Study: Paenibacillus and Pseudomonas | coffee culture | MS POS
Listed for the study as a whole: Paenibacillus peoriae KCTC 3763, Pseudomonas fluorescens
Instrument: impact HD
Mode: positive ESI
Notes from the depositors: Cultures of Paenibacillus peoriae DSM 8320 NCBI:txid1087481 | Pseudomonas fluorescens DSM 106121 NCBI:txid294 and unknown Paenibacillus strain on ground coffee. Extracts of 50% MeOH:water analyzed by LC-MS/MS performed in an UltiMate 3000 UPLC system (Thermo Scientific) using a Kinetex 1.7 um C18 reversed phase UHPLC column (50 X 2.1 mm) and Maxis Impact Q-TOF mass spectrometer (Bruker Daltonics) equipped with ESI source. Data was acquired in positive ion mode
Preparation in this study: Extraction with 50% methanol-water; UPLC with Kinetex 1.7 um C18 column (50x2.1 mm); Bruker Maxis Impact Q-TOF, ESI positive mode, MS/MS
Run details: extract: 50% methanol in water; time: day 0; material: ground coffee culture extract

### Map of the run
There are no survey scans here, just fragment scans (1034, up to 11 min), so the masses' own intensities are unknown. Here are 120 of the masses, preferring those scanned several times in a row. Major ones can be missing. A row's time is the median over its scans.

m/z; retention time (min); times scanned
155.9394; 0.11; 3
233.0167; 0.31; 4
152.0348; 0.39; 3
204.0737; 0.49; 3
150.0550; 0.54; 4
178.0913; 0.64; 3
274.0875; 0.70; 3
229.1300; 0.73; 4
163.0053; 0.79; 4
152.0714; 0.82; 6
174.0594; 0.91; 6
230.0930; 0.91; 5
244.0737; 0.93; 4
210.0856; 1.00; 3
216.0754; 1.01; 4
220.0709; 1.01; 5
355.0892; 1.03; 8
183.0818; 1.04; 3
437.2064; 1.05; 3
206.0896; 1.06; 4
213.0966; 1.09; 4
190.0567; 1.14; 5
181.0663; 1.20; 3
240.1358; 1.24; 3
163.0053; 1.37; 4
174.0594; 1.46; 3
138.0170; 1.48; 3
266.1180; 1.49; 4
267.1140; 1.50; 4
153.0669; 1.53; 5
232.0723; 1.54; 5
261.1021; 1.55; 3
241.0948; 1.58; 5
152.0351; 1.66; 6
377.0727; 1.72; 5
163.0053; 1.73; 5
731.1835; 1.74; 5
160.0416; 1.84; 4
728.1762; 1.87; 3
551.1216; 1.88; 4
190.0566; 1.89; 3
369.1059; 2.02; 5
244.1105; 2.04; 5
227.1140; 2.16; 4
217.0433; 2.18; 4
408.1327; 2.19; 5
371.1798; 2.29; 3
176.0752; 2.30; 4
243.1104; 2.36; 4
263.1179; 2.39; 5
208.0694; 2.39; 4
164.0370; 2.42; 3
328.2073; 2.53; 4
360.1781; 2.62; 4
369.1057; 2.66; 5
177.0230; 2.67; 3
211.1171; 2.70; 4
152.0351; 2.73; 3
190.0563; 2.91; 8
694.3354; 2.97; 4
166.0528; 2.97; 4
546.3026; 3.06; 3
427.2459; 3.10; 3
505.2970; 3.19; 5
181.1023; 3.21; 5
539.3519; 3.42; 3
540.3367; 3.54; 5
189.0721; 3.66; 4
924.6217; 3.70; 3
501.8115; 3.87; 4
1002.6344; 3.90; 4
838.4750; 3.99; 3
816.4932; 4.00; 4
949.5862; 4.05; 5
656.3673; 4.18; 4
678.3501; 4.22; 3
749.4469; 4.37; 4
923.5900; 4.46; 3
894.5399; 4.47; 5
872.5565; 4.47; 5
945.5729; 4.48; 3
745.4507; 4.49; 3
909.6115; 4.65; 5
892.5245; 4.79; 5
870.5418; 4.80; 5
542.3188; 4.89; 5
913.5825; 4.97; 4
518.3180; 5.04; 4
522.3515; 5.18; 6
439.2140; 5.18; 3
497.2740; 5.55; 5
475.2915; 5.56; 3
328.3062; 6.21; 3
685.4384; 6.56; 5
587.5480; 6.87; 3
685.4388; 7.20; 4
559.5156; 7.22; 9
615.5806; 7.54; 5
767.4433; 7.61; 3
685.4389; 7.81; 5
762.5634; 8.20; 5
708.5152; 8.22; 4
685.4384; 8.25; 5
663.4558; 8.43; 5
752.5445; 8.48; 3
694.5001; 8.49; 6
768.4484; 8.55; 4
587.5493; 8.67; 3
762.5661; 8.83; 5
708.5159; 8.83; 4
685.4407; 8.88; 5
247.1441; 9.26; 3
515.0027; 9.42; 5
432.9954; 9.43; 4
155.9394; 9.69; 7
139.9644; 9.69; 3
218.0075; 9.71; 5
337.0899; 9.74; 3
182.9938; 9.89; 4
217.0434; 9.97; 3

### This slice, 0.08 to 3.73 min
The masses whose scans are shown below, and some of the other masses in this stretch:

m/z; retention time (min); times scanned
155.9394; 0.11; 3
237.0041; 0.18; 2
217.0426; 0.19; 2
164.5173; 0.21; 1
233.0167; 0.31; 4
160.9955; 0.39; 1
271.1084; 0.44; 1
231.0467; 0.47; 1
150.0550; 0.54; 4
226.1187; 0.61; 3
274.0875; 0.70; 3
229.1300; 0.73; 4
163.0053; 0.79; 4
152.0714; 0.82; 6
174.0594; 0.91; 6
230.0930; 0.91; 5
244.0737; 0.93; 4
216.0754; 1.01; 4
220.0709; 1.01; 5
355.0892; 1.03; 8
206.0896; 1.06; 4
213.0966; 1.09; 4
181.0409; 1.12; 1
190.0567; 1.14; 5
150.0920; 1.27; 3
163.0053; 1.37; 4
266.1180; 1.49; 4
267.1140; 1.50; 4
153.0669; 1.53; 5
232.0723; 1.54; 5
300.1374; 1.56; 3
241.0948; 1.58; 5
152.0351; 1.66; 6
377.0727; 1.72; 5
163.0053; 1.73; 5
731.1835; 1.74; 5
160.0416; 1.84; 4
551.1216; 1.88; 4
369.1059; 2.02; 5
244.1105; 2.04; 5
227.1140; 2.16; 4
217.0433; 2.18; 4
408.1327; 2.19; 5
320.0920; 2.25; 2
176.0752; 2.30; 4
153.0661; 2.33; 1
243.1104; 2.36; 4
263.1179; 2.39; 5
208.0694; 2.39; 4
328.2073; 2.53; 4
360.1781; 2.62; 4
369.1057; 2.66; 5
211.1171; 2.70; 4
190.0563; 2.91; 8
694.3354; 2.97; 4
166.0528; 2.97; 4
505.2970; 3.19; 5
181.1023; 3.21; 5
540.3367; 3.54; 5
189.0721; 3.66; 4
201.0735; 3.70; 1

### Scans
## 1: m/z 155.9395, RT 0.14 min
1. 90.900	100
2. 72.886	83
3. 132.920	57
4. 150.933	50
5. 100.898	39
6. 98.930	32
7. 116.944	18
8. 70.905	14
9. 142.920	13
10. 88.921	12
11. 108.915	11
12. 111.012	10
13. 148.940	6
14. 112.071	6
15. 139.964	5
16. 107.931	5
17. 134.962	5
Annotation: Likely inorganic or metal-containing ion. Estimated probability 0.80.

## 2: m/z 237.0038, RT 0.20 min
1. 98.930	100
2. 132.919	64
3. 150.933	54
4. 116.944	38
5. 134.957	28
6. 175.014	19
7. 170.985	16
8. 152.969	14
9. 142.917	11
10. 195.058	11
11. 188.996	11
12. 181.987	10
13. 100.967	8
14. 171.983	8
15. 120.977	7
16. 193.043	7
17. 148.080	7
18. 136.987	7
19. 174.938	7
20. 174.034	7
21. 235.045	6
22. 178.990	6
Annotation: Likely inorganic or metal-containing ion. A better scan would help confirm this. Estimated probability 0.78.

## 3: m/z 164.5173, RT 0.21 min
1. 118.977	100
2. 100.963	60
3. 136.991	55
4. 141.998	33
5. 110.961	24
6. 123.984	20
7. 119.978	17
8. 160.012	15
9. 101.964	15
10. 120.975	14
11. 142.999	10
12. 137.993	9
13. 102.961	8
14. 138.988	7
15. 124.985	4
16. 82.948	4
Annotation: Likely inorganic or metal-containing ion. Estimated probability 0.80.

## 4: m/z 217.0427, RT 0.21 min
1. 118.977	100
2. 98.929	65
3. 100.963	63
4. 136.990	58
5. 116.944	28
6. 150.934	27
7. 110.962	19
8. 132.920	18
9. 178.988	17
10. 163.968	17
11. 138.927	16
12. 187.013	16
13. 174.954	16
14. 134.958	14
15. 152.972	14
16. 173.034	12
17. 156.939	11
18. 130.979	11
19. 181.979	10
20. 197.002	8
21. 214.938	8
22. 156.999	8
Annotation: Likely inorganic or metal-containing ion. Estimated probability 0.80.

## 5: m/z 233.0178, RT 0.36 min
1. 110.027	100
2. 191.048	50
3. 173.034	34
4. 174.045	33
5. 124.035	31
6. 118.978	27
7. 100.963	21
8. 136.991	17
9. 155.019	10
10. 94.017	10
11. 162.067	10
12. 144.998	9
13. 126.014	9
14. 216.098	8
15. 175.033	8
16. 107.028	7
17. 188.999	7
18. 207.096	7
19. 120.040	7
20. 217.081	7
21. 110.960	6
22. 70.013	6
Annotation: Likely calcium adduct ion: CaC10H11NOS+. Estimated probability 0.57.

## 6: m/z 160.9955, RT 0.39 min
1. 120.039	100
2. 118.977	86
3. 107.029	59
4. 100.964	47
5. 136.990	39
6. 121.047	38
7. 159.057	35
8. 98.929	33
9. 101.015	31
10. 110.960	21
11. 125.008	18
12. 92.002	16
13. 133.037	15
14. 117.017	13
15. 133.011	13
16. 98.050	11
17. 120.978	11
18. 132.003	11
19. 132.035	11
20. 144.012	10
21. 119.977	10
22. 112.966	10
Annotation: Likely inorganic or metal-containing ion. A better scan would help confirm this. Estimated probability 0.59.

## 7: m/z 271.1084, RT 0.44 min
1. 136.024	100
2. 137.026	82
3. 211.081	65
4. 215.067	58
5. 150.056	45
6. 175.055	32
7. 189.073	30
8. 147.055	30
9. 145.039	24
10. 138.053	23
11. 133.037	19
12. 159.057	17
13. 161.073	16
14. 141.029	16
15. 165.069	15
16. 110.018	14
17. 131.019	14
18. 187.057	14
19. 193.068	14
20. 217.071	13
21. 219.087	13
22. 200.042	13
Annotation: Ion formula probably C15H15N2O3+. Much of the strong signal is not assigned to this ion.

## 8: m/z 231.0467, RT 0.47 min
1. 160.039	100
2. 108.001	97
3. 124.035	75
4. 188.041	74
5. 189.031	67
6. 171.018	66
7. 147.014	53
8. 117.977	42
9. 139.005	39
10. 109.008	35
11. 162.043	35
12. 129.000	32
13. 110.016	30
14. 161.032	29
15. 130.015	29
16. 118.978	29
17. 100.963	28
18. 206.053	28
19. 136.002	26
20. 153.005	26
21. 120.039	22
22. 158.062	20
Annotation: Losses from the precursor: HNCO to 188.041.

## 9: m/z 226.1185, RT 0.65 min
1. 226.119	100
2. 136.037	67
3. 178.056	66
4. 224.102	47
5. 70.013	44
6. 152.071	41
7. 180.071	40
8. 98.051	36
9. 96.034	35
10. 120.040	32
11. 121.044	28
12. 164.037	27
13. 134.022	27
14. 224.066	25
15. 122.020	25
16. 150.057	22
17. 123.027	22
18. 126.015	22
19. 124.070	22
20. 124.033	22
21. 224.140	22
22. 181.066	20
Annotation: Ion formula probably C10H16N3O3+. Much of the strong signal is not assigned to this ion.

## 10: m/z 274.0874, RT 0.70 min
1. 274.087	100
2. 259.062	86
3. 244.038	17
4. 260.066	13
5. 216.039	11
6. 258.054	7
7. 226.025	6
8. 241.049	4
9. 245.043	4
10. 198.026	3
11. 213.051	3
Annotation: Candidate ion formulas, none certain: C18H12NO2+ 0.75. Top candidate: [M+H]+ of C18H11NO2.

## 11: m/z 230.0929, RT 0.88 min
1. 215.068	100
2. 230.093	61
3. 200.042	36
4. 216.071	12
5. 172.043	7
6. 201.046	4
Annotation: Ion formula probably C12H12N3O2+. Estimated probability 0.66.
Fragment ions: m/z 215.068 C11H9N3O2+•; m/z 230.093 C12H12N3O2+ precursor

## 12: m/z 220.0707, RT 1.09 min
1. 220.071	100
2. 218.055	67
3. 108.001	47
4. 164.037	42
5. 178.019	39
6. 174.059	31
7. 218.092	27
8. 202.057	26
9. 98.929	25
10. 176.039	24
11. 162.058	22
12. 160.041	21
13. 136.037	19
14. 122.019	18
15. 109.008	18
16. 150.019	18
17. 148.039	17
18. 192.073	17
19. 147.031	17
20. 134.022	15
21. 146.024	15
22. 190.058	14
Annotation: Ion formula probably C10H10N3O3+. A better scan would help confirm this. Much of the strong signal is not assigned to this ion.

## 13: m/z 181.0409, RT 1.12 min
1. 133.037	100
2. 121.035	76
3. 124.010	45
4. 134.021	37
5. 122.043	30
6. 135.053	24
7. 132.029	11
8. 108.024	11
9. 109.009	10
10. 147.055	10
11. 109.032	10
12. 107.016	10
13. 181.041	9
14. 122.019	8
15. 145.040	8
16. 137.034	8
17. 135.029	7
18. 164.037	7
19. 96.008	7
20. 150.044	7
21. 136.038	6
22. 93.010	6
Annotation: Losses from the precursor: CH4S to 133.037.

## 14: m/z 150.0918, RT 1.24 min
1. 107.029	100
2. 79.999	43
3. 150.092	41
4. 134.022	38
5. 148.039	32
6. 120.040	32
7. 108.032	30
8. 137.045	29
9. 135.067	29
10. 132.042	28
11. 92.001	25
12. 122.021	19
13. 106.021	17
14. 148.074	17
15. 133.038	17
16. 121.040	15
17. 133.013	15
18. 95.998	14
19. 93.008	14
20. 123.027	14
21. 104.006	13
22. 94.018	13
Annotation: Ion formula probably C9H12NO+. A better scan would help confirm this. Much of the strong signal is not assigned to this ion.

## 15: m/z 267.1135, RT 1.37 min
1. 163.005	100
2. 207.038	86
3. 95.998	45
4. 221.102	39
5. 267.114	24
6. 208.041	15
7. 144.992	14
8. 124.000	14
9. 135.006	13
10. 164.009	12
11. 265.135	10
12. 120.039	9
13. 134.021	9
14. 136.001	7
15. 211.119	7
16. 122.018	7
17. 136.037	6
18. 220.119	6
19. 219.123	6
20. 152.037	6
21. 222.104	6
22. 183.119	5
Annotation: Likely calcium adduct ion: CaC10H19N4O2+. Estimated probability 0.66.

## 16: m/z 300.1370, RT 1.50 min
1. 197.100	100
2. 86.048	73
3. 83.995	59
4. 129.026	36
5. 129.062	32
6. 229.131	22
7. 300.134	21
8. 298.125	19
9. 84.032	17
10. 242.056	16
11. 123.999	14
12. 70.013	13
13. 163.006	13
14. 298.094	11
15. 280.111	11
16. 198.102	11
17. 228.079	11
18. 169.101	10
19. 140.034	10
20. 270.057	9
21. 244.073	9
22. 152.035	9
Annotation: By mass alone: 169.101 C13H13+, 140.034 C6H6NO3+.

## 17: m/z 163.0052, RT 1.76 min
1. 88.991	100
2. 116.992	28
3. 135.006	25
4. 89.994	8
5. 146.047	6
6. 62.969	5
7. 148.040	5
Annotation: Likely metal adduct ion. Estimated probability 0.52.

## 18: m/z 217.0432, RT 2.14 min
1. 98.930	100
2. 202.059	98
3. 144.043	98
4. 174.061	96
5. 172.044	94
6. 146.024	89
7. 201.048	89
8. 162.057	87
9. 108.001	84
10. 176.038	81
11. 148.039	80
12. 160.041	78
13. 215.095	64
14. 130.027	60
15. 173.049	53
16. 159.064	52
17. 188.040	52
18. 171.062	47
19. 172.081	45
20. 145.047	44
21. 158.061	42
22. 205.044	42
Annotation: Likely inorganic or metal-containing ion. A better scan would help confirm this. Estimated probability 0.62.

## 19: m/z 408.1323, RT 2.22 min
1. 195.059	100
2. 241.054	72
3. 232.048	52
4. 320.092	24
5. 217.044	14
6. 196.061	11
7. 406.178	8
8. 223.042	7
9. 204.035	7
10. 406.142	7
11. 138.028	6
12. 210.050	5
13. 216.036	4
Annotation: No confident match or formula.

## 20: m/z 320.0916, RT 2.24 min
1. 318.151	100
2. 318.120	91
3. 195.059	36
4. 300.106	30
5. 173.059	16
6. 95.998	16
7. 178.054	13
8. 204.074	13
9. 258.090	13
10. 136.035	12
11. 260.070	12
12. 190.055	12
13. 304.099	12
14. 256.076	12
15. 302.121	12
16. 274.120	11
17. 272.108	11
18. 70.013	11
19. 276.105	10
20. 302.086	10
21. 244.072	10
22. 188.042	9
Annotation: Losses from the precursor: C2H4O2 to 260.070, CH2O2 + H2O to 256.076.

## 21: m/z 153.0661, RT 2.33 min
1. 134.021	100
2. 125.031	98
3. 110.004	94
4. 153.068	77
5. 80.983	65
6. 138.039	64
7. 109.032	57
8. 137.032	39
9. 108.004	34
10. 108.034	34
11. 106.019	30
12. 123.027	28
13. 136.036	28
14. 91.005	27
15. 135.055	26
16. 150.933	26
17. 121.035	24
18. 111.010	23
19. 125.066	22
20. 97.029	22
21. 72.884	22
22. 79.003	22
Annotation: Ion formula probably C7H9N2O2+. A better scan would help confirm this. Much of the strong signal is not assigned to this ion.

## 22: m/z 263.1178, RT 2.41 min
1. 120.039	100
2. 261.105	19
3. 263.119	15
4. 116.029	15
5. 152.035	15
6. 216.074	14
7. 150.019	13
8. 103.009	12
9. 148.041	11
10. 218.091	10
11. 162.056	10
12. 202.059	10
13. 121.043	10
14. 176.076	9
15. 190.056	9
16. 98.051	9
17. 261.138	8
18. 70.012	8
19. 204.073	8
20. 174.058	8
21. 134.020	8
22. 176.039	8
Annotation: Candidate ion formulas, none certain: C9H19N4O3S+ 0.56. Top candidate: [M+H]+ of C9H18N4O3S. Assuming C9H19N4O3S+: assigned ions: 176.039 C6H10NO3S+, 174.058 C7H12NO2S+, 116.029 C3H6N3S+.

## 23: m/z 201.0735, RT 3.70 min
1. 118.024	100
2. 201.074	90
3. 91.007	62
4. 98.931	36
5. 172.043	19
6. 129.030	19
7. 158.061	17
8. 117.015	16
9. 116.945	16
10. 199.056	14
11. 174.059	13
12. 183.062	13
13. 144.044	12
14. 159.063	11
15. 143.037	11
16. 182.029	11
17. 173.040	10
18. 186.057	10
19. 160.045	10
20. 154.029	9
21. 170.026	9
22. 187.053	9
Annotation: Losses from the precursor: H2O to 183.062, C2H2O to 159.063.

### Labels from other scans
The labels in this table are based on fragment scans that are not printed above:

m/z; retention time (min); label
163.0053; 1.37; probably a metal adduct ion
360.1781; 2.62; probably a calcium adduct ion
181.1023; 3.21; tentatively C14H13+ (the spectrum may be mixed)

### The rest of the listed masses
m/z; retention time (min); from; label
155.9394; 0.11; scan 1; probably an inorganic or metal-containing ion
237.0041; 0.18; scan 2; probably an inorganic or metal-containing ion
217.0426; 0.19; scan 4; probably an inorganic or metal-containing ion
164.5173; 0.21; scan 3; probably an inorganic or metal-containing ion
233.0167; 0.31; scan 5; probably a calcium adduct ion
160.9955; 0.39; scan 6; probably an inorganic or metal-containing ion
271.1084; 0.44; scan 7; tentatively C15H15N2O3+ (the spectrum may be mixed)
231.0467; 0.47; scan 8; unknown
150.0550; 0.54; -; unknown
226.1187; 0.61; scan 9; tentatively C10H16N3O3+ (the spectrum may be mixed)
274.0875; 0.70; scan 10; unknown
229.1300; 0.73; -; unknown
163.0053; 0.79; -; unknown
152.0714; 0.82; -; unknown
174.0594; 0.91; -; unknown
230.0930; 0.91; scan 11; tentatively C12H12N3O2+
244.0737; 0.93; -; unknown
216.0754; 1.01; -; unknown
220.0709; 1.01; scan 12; tentatively C10H10N3O3+ (the spectrum may be mixed)
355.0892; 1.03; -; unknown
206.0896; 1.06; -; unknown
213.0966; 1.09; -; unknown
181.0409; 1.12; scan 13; unknown
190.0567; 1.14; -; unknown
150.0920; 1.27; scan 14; tentatively C9H12NO+ (the spectrum may be mixed)
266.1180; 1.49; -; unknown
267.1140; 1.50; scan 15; probably a calcium adduct ion
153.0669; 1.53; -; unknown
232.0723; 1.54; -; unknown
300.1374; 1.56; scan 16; unknown
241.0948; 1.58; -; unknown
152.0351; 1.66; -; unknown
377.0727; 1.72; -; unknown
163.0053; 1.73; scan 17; probably a metal adduct ion
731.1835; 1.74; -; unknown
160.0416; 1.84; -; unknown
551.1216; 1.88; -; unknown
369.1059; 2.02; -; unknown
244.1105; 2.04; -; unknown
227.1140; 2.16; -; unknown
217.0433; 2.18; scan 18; probably an inorganic or metal-containing ion
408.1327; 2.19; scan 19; unknown
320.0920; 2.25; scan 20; unknown
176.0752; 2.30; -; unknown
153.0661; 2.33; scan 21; tentatively C7H9N2O2+ (the spectrum may be mixed)
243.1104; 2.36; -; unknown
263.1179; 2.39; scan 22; unknown
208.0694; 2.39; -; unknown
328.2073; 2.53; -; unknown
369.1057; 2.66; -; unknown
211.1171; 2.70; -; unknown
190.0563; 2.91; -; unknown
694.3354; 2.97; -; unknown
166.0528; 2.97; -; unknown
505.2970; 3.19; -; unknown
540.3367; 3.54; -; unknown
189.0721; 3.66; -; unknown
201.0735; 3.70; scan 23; unknown